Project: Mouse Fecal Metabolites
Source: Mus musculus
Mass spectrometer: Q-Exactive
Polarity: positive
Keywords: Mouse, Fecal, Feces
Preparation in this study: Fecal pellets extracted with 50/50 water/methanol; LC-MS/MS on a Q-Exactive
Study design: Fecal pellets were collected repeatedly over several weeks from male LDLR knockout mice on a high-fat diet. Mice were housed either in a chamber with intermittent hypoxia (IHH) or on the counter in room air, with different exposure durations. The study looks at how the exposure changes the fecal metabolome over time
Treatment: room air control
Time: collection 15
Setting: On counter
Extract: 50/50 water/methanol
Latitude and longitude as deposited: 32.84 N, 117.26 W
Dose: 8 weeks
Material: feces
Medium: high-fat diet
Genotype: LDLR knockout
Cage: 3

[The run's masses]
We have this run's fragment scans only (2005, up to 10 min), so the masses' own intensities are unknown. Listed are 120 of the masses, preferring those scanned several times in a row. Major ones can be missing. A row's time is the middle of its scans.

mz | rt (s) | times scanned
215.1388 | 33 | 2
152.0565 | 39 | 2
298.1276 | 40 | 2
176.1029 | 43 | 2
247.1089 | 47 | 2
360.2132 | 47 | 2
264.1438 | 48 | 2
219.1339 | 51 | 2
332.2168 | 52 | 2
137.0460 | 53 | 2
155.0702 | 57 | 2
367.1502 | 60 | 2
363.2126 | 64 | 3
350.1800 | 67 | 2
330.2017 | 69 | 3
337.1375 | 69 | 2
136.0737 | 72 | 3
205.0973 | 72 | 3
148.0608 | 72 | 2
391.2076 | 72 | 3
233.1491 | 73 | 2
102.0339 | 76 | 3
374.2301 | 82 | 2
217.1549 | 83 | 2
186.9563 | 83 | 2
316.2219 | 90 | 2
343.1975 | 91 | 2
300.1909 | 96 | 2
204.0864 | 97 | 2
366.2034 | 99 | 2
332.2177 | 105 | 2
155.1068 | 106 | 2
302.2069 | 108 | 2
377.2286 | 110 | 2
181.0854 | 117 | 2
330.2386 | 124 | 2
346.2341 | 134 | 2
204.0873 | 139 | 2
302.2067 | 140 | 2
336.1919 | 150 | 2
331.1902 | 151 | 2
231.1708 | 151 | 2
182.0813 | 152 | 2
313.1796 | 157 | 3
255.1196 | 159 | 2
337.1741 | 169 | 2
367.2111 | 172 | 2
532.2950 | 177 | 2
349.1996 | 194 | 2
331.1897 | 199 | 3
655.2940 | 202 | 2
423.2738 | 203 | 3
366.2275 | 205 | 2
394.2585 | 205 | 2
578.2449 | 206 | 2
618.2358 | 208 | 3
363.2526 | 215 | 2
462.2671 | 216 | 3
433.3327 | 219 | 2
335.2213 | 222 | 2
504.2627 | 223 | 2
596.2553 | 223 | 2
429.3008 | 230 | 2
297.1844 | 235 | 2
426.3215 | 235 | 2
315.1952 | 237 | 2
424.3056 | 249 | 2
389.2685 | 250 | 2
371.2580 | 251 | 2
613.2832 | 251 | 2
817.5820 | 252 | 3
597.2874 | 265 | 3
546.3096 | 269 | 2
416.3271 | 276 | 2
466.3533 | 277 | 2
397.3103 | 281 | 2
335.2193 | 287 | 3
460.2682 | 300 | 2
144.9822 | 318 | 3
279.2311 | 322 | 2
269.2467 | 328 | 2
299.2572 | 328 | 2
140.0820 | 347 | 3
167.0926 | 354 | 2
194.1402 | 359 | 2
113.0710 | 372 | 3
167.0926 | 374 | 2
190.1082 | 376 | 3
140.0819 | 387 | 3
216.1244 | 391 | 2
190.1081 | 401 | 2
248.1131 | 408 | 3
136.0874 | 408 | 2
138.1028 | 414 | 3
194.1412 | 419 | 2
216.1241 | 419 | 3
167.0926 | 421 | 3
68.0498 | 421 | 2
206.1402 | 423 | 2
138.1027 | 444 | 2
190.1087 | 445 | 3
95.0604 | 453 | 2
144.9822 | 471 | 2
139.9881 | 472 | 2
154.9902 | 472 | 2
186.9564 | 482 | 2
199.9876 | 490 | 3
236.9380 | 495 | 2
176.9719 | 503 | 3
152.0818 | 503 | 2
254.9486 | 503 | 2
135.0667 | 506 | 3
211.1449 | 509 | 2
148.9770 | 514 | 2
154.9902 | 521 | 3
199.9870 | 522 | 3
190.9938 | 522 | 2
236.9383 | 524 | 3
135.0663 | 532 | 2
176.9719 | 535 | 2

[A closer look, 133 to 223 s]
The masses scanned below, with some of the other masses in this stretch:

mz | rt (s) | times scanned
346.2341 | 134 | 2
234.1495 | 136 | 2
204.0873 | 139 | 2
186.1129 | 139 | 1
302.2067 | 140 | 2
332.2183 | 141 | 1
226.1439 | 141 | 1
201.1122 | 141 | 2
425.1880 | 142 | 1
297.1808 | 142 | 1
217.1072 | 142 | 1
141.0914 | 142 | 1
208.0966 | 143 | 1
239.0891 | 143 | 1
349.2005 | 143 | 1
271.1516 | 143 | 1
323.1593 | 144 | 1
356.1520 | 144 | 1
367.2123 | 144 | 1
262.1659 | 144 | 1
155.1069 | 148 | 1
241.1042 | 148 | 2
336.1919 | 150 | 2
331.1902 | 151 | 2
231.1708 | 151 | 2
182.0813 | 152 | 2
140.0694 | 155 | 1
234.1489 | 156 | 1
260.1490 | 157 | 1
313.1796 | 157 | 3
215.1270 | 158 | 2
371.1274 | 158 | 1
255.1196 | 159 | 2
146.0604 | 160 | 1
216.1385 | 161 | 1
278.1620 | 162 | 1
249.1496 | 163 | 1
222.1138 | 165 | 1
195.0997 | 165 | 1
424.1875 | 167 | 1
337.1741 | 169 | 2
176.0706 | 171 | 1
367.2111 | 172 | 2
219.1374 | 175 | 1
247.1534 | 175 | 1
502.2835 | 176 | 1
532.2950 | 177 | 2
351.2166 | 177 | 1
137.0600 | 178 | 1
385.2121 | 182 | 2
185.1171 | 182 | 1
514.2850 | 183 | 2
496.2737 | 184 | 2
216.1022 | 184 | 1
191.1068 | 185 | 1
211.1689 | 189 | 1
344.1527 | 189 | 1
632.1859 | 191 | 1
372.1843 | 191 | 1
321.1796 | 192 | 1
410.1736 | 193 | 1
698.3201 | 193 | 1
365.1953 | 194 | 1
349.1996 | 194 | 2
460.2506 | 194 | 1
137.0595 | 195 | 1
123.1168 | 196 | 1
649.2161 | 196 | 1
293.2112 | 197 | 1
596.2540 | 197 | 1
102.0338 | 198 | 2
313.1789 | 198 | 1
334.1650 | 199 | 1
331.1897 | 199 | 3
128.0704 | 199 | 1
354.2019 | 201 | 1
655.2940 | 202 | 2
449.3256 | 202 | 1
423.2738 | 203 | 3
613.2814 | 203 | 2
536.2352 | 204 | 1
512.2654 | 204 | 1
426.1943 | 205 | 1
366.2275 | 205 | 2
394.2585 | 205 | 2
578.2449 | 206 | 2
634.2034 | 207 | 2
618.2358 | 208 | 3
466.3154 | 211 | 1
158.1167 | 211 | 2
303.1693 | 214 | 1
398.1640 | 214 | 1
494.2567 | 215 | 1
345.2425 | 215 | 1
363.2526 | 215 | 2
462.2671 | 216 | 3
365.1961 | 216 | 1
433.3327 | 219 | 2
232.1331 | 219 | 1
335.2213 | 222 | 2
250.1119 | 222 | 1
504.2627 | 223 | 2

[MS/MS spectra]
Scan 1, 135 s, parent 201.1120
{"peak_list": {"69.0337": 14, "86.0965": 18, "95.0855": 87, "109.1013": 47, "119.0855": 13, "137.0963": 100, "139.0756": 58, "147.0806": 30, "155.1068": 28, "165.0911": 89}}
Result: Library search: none. No formula scored well. Losses from the precursor: 2 H2O to 165.0911, CH2O2 to 155.1068, 3 H2O to 147.0806, CH2O2 + H2O to 137.0963. By mass alone: 109.1013 C8H13+, 95.0855 C7H11+.

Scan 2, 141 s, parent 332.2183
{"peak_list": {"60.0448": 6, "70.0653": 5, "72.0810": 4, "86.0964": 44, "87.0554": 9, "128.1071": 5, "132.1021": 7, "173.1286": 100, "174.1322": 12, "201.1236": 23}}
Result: Tentatively Ser-Ile-Leu, CCC(C)C(NC(=O)C(N)CO)C(=O)NC(CC(C)C)C(=O)O or a related isomer (C15H29N3O5, [M+H]+). Likely class: Carboxylic acids and derivatives.
Fragment ions: 201.1236 C9H17N2O3+ | 173.1286 C8H17N2O2+ | 132.1021 C6H14NO2+ | 128.1071 C7H14NO+ | 87.0554 C3H7N2O+ | 86.0964 C5H12N+ | 70.0653 C4H8N+ | 60.0448 C2H6NO+

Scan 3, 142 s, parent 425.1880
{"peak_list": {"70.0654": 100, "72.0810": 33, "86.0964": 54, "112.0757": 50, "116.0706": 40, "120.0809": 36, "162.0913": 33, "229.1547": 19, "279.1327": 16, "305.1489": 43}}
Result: Tentative composition C20H29N2O8+. A better scan would help confirm this.
Fragment ions: 305.1489 C16H21N2O4+ | 279.1327 C14H19N2O4+ | 229.1547 C11H21N2O3+ | 162.0913 C10H12NO+ | 120.0809 C8H10N+ | 116.0706 C5H10NO2+ | 112.0757 C6H10NO+ | 86.0964 C5H12N+ | 72.0810 C4H10N+ | 70.0654 C4H8N+

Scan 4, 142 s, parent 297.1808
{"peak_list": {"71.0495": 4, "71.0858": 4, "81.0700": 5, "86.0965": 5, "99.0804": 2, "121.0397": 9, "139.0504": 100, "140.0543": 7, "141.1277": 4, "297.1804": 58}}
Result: Tentative composition C15H25N2O4+. Another ion of the same compound would help confirm this.
Fragment ions: 297.1804 C15H25N2O4+ (precursor) | 139.0504 C6H7N2O2+ | 121.0397 C6H5N2O+ | 86.0965 C5H12N+ | 81.0700 C6H9+ | 71.0858 C5H11+

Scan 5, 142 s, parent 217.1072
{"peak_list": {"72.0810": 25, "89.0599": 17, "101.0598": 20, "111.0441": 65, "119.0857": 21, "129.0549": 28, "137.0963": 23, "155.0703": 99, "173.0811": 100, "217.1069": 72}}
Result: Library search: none. No formula scored well. By mass alone: 89.0599 C4H9O2+, 72.0810 C4H10N+.

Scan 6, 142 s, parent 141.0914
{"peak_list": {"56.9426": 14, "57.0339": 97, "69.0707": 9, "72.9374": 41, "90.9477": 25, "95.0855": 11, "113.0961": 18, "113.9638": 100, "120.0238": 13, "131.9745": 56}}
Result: The ion is C8H13O2+. Some main peaks are unassigned, so the spectrum may be mixed.

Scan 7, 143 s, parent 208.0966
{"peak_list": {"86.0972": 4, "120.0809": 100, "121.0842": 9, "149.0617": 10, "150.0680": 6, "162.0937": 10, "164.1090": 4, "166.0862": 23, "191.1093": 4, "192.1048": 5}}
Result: [M+H]+ of C11H13NO3; best candidate, uncertain: N-acetylphenylalanine, CC(=O)NC(Cc1ccccc1)C(=O)O. Likely class: Carboxylic acids and derivatives.
Fragment ions: 166.0862 C9H12NO2+ loss of C2H2O | 120.0809 C8H10N+ loss of C3H4O3
Candidates for C11H13NO3 [M+H]+, with the chance of each: N-acetylphenylalanine, CC(=O)NC(Cc1ccccc1)C(=O)O: 63% | other: 37%

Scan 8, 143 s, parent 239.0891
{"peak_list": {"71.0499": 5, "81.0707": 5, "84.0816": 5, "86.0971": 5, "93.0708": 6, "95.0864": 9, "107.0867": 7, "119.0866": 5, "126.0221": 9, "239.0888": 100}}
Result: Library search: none. No formula scored well. By mass alone: 107.0867 C8H11+, 95.0864 C7H11+, 93.0708 C7H9+, 86.0971 C5H12N+, 81.0707 C6H9+, 71.0499 C4H7O+.

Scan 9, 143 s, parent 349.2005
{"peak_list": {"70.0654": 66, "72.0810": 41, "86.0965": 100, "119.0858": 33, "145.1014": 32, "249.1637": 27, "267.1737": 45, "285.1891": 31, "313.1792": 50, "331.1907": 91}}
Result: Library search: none. No formula scored well. Losses from the precursor: H2O to 331.1907, 2 H2O to 313.1792. By mass alone: 145.1014 C11H13+, 119.0858 C9H11+, 86.0965 C5H12N+, 72.0810 C4H10N+, 70.0654 C4H8N+.

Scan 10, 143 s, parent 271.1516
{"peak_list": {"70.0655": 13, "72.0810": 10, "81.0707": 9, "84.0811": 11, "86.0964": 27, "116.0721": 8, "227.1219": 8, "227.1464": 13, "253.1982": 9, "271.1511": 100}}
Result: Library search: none. No formula scored well. By mass alone: 86.0964 C5H12N+, 84.0811 C5H10N+, 81.0707 C6H9+, 72.0810 C4H10N+, 70.0655 C4H8N+.

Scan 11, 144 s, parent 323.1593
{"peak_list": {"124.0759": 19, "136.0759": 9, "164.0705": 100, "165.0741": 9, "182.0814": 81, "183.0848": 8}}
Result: Tentative composition C16H23N2O5+.
Fragment ions: 182.0814 C9H12NO3+ | 164.0705 C9H10NO2+ | 136.0759 C8H10NO+ | 124.0759 C7H10NO+

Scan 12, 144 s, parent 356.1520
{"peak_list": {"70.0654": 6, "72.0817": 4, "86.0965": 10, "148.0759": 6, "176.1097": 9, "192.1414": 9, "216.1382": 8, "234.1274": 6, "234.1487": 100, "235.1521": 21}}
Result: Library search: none. Tentative formulas, best first: C17H26NO5S+, score 0.53. If right, neutral C17H25NO5S, [M+H]+. Assuming C17H26NO5S+: peaks explained: 234.1487 C14H20NO2+, 216.1382 C14H18NO+, 192.1414 C9H22NOS+, 176.1097 C8H18NOS+, 148.0759 C9H10NO+, 86.0965 C5H12N+, 72.0817 C4H10N+, 70.0654 C4H8N+.

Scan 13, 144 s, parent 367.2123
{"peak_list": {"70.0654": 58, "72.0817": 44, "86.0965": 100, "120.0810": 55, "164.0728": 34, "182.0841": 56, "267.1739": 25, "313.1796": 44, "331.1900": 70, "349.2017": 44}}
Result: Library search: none. Tentative formulas, best first: C21H27N4O2+, score 0.49. Losses from the precursor: H2O to 349.2017, 2 H2O to 331.1900, 3 H2O to 313.1796. By mass alone: 120.0810 C8H10N+, 86.0965 C5H12N+, 72.0817 C4H10N+, 70.0654 C4H8N+.

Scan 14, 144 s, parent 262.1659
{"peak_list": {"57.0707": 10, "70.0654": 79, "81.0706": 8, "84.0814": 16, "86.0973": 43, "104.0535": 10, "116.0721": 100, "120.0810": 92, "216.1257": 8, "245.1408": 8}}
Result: The ion is C12H24NO5+.
Fragment ions: 120.0810 C8H10N+ | 86.0973 C5H12N+ | 84.0814 C5H10N+ | 81.0706 C6H9+ | 70.0654 C4H8N+ | 57.0707 C4H9+

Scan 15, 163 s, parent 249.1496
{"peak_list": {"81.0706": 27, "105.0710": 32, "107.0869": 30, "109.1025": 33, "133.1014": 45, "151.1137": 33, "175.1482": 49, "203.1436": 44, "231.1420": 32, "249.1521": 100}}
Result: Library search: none. No formula scored well. Losses from the precursor: CH2O2 to 203.1436, C2H2O3 to 175.1482. By mass alone: 133.1014 C10H13+, 81.0706 C6H9+.

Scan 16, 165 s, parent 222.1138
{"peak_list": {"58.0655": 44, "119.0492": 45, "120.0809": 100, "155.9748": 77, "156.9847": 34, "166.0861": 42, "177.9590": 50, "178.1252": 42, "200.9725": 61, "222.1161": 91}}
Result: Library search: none. No formula scored well. Losses from the precursor: CO2 to 178.1252. By mass alone: 120.0809 C8H10N+, 58.0655 C3H8N+.

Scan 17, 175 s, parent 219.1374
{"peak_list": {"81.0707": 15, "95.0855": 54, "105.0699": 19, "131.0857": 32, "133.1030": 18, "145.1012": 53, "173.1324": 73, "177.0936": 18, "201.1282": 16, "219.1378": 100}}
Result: The ion is C14H19O2+.
Fragment ions: 219.1378 C14H19O2+ (precursor) | 201.1282 C14H17O+ loss of H2O | 173.1324 C13H17+ loss of CH2O2 | 145.1012 C11H13+ loss of C3H6O2 | 131.0857 C10H11+ loss of C4H8O2 | 105.0699 C8H9+ | 95.0855 C7H11+ | 81.0707 C6H9+

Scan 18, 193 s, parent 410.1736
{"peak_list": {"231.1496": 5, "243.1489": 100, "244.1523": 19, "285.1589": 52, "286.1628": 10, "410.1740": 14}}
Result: Tentative composition C19H28N3O5S+.
Fragment ions: 410.1740 C19H28N3O5S+ (precursor) | 285.1589 C17H21N2O2+ | 243.1489 C15H19N2O+ | 231.1496 C14H19N2O+

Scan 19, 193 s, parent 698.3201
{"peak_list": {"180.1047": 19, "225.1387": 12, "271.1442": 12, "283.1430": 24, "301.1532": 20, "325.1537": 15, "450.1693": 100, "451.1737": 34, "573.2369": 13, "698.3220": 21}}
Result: Likely formula C35H47N5O8S ([M+H]+, ion C35H48N5O8S+). Likely class: Tetrapyrroles and derivatives.
Fragment ions: 698.3220 C35H48N5O8S+ (precursor) | 573.2369 C28H37N4O7S+ | 450.1693 C21H28N3O6S+ | 180.1047 C7H18NO2S+

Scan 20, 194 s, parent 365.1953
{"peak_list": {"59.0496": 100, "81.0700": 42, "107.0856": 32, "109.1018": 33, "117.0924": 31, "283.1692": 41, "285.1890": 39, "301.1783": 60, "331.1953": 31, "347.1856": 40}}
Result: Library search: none. No formula scored well. Losses from the precursor: H2O to 347.1856, CH2O2 + H2O to 301.1783. By mass alone: 109.1018 C8H13+, 107.0856 C8H11+, 81.0700 C6H9+, 59.0496 C3H7O+.

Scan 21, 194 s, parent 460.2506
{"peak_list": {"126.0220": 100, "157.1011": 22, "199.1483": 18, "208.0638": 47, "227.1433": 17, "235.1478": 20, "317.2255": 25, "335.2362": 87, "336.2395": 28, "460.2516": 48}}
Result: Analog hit: Taurodeoxycholic acid | CC(CCC(=O)NCCS(=O)(=O)O)C1CCC2C3CCC4CC(O)CCC4(C)C3CC(O)C12C | [M+H-2H2O]+ | delta -4.0313 | -H4. 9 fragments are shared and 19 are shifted. That gives C26H38NO4S+. The link is tentative.
Fragment ions: 460.2516 C26H38NO4S+ (precursor) | 335.2362 C24H31O+ | 317.2255 C24H29+ | 227.1433 C16H19O+ | 208.0638 C7H14NO4S+ | 199.1483 C15H19+ | 157.1011 C12H13+ | 126.0220 C2H8NO3S+

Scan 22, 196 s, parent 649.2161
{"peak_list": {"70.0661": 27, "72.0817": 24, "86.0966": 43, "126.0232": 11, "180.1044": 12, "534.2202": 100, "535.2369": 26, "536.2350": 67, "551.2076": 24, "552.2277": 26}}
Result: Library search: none. No formula scored well. By mass alone: 86.0966 C5H12N+, 72.0817 C4H10N+, 70.0661 C4H8N+.

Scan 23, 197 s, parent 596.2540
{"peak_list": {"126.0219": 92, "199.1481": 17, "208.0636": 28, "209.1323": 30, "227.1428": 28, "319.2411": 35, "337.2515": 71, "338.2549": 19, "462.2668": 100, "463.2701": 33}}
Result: Tentatively 3-Sulfocholyltaurine, CC(CCC(=O)NCCS(=O)(=O)O)C1CCC2C3C(O)CC4CC(OS(=O)(=O)O)CCC4(C)C3CC(O)C12C or a related isomer (C26H45NO10S2, [M+H]+).
Fragment ions: 462.2668 C22H40NO9+ | 337.2515 C24H33O+ | 319.2411 C24H31+ | 227.1428 C16H19O+ | 209.1323 C16H17+ | 208.0636 C7H14NO4S+ | 199.1481 C15H19+ | 126.0219 C2H8NO3S+
Candidates for C26H45NO10S2 [M+H]+, with the chance of each: 3-Sulfocholyltaurine, CC(CCC(=O)NCCS(=O)(=O)O)C1CCC2C3C(O)CC4CC(OS(=O)(=O)O)CCC4(C)C3CC(O)C12C: 40% | CC(CCC(=O)NCCS(=O)(=O)O)C1CCC2C3C(OS(=O)(=O)O)CC4CC(O)CCC4(C)C3CC(O)C12C: 13% | CC(CCC(=O)NCCS(=O)(=O)O)C1CCC2C3C(OS(=O)(=O)O)C(O)C4CC(O)CCC4(C)C3CCC12C: 6% | other: 41%

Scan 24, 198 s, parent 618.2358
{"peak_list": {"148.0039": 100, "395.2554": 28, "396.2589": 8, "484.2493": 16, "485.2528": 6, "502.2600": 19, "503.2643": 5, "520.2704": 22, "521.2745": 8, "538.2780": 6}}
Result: Tentatively 3-Sulfocholyltaurine, CC(CCC(=O)NCCS(=O)(=O)O)C1CCC2C3C(O)CC4CC(OS(=O)(=O)O)CCC4(C)C3CC(O)C12C or a related isomer (C26H45NO10S2, [M+Na]+).
Fragment ions: 538.2780 C26H45NNaO7S+ loss of SO3 | 520.2704 C26H43NNaO6S+ loss of H2O4S
Candidates for C26H45NO10S2 [M+Na]+, with the chance of each: 3-Sulfocholyltaurine, CC(CCC(=O)NCCS(=O)(=O)O)C1CCC2C3C(O)CC4CC(OS(=O)(=O)O)CCC4(C)C3CC(O)C12C: 14% | CC(CCC(=O)NCCS(=O)(=O)O)C1CCC2C3C(OS(=O)(=O)O)CC4CC(O)CCC4(C)C3CC(O)C12C: 9% | CC(CCC(=O)NCCS(=O)(=O)O)C1CCC2C3C(OS(=O)(=O)O)C(O)C4CC(O)CCC4(C)C3CCC12C: 7% | other: 70%

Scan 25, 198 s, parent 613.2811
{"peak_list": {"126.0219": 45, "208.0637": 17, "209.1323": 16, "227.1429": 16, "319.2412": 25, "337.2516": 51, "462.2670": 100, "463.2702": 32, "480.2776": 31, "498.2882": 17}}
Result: Tentatively 3-Sulfocholyltaurine, CC(CCC(=O)NCCS(=O)(=O)O)C1CCC2C3C(O)CC4CC(OS(=O)(=O)O)CCC4(C)C3CC(O)C12C or a related isomer (C26H45NO10S2, [M+NH4]+). Likely class: Steroids and steroid derivatives.
Fragment ions: 480.2776 C22H42NO10+ | 462.2670 C22H40NO9+ | 227.1429 C16H19O+ | 208.0637 C7H14NO4S+ | 126.0219 C2H8NO3S+
Candidates for C26H45NO10S2 [M+NH4]+, with the chance of each: 3-Sulfocholyltaurine, CC(CCC(=O)NCCS(=O)(=O)O)C1CCC2C3C(O)CC4CC(OS(=O)(=O)O)CCC4(C)C3CC(O)C12C: 28% | CC(CCC(=O)NCCS(=O)(=O)O)C1CCC2C3C(OS(=O)(=O)O)CC4CC(O)CCC4(C)C3CC(O)C12C: 14% | CC(CCC(=O)NCCS(=O)(=O)O)C1CCC2C3C(O)CC4CC(O)CCC4(C)C3CC(OS(=O)(=O)O)C12C (in silico): 3% | other: 55%

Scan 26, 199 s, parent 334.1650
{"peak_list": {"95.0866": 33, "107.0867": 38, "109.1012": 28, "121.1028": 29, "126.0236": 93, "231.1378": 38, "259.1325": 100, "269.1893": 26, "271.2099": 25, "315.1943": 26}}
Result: Tentative composition C18H24NO5+. A better scan would help confirm this. Some main peaks are unassigned, so the spectrum may be mixed.

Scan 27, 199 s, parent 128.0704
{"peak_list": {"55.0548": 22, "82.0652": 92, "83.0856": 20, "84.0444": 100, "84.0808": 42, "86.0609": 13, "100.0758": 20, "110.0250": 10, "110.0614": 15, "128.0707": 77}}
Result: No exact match. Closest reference: 5-aminopentanoate, NCCCCC(=O)O ([M+H-H2O]+ 100.0757), shifted by +27.9949 (+CO). (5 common, 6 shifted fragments) That gives C6H10NO2+. The formula is firmer than the structure.
Fragment ions: 128.0707 C6H10NO2+ (precursor) | 100.0758 C5H10NO+ loss of CO | 86.0609 C4H8NO+ loss of C2H2O | 84.0444 C4H6NO+ loss of C2H4O | 82.0652 C5H8N+ loss of CH2O2 | 55.0548 C4H7+ loss of C2H3NO2

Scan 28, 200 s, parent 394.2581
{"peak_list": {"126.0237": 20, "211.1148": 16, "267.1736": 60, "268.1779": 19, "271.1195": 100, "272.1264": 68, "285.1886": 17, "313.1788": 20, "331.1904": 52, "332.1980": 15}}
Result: The ion is C22H36NO5+. A better scan would help confirm this. Some main peaks are unassigned, so the spectrum may be mixed.

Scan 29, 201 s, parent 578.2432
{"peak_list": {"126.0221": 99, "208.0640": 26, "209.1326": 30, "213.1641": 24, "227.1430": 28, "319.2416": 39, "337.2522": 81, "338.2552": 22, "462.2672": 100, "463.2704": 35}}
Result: Appears at about the same time as scan 25, and the two masses fit one molecule, C26H45NO10S2, as [M+NH4]+ there and [M+H-H2O]+ here. Tentatively 3-Sulfocholyltaurine, CC(CCC(=O)NCCS(=O)(=O)O)C1CCC2C3C(O)CC4CC(OS(=O)(=O)O)CCC4(C)C3CC(O)C12C or a related isomer (C26H45NO10S2, [M+H-H2O]+).
Fragment ions: 462.2672 C22H40NO9+ | 337.2522 C24H33O+ | 319.2416 C24H31+ | 227.1430 C16H19O+ | 213.1641 C16H21+ | 209.1326 C16H17+ | 208.0640 C7H14NO4S+ | 126.0221 C2H8NO3S+
Candidates, with the chance of each: 3-Sulfocholyltaurine, CC(CCC(=O)NCCS(=O)(=O)O)C1CCC2C3C(O)CC4CC(OS(=O)(=O)O)CCC4(C)C3CC(O)C12C as [M+H-H2O]+: 20% | CC(CCC(=O)NCCS(=O)(=O)O)C1CCC2C3C(OS(=O)(=O)O)CC4CC(O)CCC4(C)C3CC(O)C12C as [M+H-H2O]+: 7% | CC(CCC(=O)NCCS(=O)(=O)O)C1CCC2C3C(O)C=C4CC(OS(=O)(=O)O)CCC4(C)C3CCC12C as [M+H]+: 6% | other: 67%

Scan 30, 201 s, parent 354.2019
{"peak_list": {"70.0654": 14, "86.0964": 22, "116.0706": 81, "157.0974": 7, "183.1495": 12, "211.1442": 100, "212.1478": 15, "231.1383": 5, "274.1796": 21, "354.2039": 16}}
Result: Likely formula C17H27N3O5 ([M+H]+, ion C17H28N3O5+).
Fragment ions: 354.2039 C17H28N3O5+ (precursor) | 231.1383 C15H19O2+ | 211.1442 C11H19N2O2+ | 183.1495 C10H19N2O+ | 157.0974 C7H13N2O2+ | 116.0706 C5H10NO2+ | 86.0964 C5H12N+ | 70.0654 C4H8N+

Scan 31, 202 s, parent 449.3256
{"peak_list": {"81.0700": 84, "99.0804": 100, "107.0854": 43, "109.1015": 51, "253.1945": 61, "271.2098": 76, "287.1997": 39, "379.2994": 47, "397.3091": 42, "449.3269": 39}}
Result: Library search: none. No formula scored well. By mass alone: 109.1015 C8H13+, 107.0854 C8H11+, 81.0700 C6H9+.

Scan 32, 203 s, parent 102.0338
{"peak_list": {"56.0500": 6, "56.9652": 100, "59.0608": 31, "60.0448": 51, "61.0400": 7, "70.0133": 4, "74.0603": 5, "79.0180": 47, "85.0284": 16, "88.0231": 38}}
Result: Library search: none. No formula scored well.

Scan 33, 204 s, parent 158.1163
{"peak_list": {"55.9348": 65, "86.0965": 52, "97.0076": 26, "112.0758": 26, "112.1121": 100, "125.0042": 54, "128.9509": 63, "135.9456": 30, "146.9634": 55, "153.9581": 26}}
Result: Likely formula C8H15NO2 ([M+H]+, ion C8H16NO2+). Some main peaks are unassigned, so the spectrum may be mixed.

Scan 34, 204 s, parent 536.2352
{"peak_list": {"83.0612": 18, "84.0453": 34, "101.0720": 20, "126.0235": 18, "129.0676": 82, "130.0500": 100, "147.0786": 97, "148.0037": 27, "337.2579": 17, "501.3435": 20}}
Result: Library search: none. No formula scored well. By mass alone: 130.0500 C5H8NO3+, 101.0720 C4H9N2O+, 84.0453 C4H6NO+, 83.0612 C4H7N2+.

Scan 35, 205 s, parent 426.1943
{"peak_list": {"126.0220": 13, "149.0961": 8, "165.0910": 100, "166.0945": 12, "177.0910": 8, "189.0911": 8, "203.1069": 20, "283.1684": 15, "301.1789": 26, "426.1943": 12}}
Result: Likely formula C21H31NO6S ([M+H]+, ion C21H32NO6S+).
Fragment ions: 426.1943 C21H32NO6S+ (precursor) | 301.1789 C19H25O3+ | 283.1684 C19H23O2+ | 203.1069 C13H15O2+ | 189.0911 C12H13O2+ | 177.0910 C11H13O2+ | 165.0910 C10H13O2+ | 149.0961 C10H13O+ | 126.0220 C2H8NO3S+

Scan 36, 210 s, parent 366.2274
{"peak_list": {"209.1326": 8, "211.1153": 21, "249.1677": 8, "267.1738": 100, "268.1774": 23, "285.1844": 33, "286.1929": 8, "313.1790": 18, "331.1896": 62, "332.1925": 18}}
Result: Likely formula C20H28O5 ([M+NH4]+, ion C20H32NO5+). Likely class: Prenol lipids.
Fragment ions: 331.1896 C20H27O4+ loss of H2O + NH3 | 313.1790 C20H25O3+ loss of 2 H2O + NH3 | 285.1844 C19H25O2+ | 267.1738 C19H23O+

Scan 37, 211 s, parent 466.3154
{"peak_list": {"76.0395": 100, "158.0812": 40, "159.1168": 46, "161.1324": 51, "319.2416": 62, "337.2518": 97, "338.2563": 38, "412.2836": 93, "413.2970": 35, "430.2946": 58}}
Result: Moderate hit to glycocholic acid, CC(CCC(=O)NCC(=O)O)C1CCC2C3C(O)CC4CC(O)CCC4(C)C3CC(O)C12C; C26H43NO6 as [M+H]+. The formula is firmer than the structure. Alternative with the same formula: glycohyocholic acid (CC(CCC(=O)NCC(=O)O)C1CCC2C3C(O)C(O)C4CC(O)CCC4(C)C3CCC12C). Compound class: Steroids and steroid derivatives.
Fragment ions: 430.2946 C26H40NO4+ loss of 2 H2O | 412.2836 C26H38NO3+ loss of 3 H2O | 337.2518 C24H33O+ | 319.2416 C24H31+ | 161.1324 C12H17+ | 159.1168 C12H15+ | 158.0812 C7H12NO3+ | 76.0395 C2H6NO2+

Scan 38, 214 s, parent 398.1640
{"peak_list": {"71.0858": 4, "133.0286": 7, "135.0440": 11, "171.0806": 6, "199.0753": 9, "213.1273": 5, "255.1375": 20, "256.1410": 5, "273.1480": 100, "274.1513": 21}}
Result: The ion is C19H28NO6S+.
Fragment ions: 273.1480 C17H21O3+ | 255.1375 C17H19O2+ | 213.1273 C15H17O+ | 199.0753 C13H11O2+ | 171.0806 C12H11O+ | 135.0440 C8H7O2+ | 133.0286 C8H5O2+ | 71.0858 C5H11+

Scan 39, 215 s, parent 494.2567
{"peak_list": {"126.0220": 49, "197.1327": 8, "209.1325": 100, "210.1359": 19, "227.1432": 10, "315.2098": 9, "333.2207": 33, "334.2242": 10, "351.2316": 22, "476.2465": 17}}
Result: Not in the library, but it fragments like a known compound (CC(CCC(=O)NCCS(=O)(=O)O)C1CCC2C3C=CC4CC(=O)CCC4(C)C3CC(O)C12C) offset by -2.0157 = -H2. (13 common, 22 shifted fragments) So [M+H]+ of C26H39NO6S. The scaffold is a hypothesis.
Fragment ions: 476.2465 C26H38NO5S+ loss of H2O | 351.2316 C24H31O2+ | 333.2207 C24H29O+ | 315.2098 C24H27+ | 227.1432 C16H19O+ | 209.1325 C16H17+ | 197.1327 C15H17+ | 126.0220 C2H8NO3S+

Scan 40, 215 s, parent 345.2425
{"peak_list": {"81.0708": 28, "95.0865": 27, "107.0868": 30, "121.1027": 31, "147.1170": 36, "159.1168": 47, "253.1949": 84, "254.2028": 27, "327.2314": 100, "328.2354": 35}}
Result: The ion is C22H33O3+.
Fragment ions: 327.2314 C22H31O2+ loss of H2O | 254.2028 C19H26+• | 253.1949 C19H25+ loss of C3H8O3 | 159.1168 C12H15+ | 147.1170 C11H15+ | 95.0865 C7H11+ | 81.0708 C6H9+
Candidates, with the chance of each: Dinorhyocholic acid, CC(C(=O)O)C1CCC2C3C(O)C(O)C4CC(O)CCC4(C)C3CCC12C as [M+H-2H2O]+: 17% | CC1C(=O)OC2CC3C4CCC5CC6OC6CC5(C)C4CCC3(C)C21 as [M+H]+: 9% | CC1C(=O)OC2CC3C4CCC5CC(O)C(O)CC5(C)C4CCC3(C)C21 as [M+H-H2O]+: 7% | CC(C(=O)O)C1CCC2C3CC(=O)C45CC4CCC5(C)C3CCC12C as [M+H]+: 4% | CC1C(=O)OC2CC3C4CCC5CC(=O)CCC5(C)C4CCC3(C)C21 as [M+H]+: 4% | other: 59%

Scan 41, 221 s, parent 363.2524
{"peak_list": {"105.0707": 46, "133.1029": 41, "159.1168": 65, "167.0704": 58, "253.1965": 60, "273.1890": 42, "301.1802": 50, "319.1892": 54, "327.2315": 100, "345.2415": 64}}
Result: The ion is C22H35O4+. Likely class: Steroids and steroid derivatives.
Fragment ions: 345.2415 C22H33O3+ loss of H2O | 327.2315 C22H31O2+ loss of 2 H2O | 319.1892 C19H27O4+ loss of C3H8 | 301.1802 C19H25O3+ | 253.1965 C19H25+ | 167.0704 C9H11O3+ | 159.1168 C12H15+ | 105.0707 C8H9+

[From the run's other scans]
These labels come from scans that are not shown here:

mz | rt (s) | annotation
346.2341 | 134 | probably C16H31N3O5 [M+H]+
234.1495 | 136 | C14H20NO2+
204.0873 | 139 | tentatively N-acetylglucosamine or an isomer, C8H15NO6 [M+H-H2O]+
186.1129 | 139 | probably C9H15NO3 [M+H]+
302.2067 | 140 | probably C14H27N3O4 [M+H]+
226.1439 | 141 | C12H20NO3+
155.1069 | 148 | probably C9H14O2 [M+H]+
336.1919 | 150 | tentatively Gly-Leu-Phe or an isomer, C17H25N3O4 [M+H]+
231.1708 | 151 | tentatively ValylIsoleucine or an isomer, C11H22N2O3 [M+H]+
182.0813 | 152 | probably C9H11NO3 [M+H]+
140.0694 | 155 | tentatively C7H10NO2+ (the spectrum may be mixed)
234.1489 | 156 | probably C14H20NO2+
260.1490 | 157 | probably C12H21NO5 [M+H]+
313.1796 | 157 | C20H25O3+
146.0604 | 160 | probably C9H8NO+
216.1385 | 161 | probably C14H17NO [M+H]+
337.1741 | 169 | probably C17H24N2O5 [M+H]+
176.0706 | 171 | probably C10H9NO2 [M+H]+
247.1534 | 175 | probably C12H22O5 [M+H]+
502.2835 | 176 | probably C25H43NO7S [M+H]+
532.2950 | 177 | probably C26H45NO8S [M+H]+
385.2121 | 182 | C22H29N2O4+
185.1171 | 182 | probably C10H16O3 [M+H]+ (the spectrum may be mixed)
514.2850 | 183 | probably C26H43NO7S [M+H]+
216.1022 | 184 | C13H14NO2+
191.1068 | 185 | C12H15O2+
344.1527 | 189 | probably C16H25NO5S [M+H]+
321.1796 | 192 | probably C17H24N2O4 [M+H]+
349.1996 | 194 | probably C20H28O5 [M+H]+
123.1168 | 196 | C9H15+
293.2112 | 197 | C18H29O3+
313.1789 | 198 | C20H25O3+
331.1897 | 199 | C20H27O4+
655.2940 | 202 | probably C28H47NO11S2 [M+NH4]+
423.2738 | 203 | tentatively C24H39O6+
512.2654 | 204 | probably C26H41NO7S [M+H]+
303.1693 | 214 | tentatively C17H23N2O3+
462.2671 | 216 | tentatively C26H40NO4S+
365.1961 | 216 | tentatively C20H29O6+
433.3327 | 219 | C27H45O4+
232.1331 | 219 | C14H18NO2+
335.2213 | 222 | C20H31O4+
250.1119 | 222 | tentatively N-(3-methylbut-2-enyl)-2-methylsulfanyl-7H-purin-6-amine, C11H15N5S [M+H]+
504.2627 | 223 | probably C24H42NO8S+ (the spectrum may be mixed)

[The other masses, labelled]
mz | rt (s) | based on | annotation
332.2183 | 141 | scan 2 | tentatively Ser-Ile-Leu or an isomer, C15H29N3O5 [M+H]+
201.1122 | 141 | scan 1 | not assigned
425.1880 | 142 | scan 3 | tentatively C20H29N2O8+
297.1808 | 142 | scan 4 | tentatively C15H25N2O4+
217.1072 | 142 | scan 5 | not assigned
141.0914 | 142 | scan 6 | probably C8H13O2+ (the spectrum may be mixed)
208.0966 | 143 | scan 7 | tentatively N-acetylphenylalanine, C11H13NO3 [M+H]+
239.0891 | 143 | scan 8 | not assigned
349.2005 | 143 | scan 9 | not assigned
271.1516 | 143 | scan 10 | not assigned
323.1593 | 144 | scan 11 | tentatively C16H23N2O5+
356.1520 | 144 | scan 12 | not assigned
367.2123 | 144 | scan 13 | not assigned
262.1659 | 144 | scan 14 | C12H24NO5+
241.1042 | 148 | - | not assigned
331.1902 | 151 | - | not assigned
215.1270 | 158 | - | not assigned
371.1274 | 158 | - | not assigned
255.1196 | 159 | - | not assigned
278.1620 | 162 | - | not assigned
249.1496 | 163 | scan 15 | not assigned
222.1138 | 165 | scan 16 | not assigned
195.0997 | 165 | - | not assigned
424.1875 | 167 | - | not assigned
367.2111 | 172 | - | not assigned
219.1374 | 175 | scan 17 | C14H19O2+
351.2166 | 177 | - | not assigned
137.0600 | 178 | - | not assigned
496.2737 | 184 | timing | probably [M+H-H2O]+ of the molecule that gives 514.2850 (C26H43NO7S)
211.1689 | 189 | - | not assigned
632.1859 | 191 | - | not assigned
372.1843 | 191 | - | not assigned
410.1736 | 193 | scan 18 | tentatively C19H28N3O5S+
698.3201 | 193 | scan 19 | probably C35H47N5O8S [M+H]+
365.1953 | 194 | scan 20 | not assigned
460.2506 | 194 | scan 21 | C26H38NO4S+
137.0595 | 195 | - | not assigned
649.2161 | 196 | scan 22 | not assigned
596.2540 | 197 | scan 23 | tentatively 3-Sulfocholyltaurine or an isomer, C26H45NO10S2 [M+H]+
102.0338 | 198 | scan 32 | not assigned
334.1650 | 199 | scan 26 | tentatively C18H24NO5+ (the spectrum may be mixed)
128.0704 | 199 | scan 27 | C6H10NO2+
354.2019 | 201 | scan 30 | probably C17H27N3O5 [M+H]+
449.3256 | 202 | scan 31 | not assigned
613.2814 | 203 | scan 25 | tentatively 3-Sulfocholyltaurine or an isomer, C26H45NO10S2 [M+NH4]+
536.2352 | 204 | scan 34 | not assigned
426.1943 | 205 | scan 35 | probably C21H31NO6S [M+H]+
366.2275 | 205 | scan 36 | probably C20H28O5 [M+NH4]+
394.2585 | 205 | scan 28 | probably C22H36NO5+ (the spectrum may be mixed)
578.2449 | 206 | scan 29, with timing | probably [M+H-H2O]+ of the molecule that gives 613.2814 (tentatively 3-Sulfocholyltaurine or an isomer)
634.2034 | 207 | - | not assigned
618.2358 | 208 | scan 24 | tentatively 3-Sulfocholyltaurine or an isomer, C26H45NO10S2 [M+Na]+
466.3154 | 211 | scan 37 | tentatively glycocholic acid or an isomer, C26H43NO6 [M+H]+
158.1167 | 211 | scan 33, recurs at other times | probably C8H15NO2 [M+H]+ (the spectrum may be mixed) (perhaps background, or a peak's tail)
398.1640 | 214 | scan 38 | C19H28NO6S+
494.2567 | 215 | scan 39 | probably C26H39NO6S [M+H]+
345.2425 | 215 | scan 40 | C22H33O3+
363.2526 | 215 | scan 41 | C22H35O4+

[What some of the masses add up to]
- At 183 s, 2 masses probably come from one molecule, C26H43NO7S: 514.2850 [M+H]+ and 496.2737 [M+H-H2O]+.
- At 203 s, 2 masses probably come from one molecule, tentatively 3-Sulfocholyltaurine or an isomer (C26H45NO10S2): 613.2814 [M+NH4]+ and 578.2449 [M+H-H2O]+.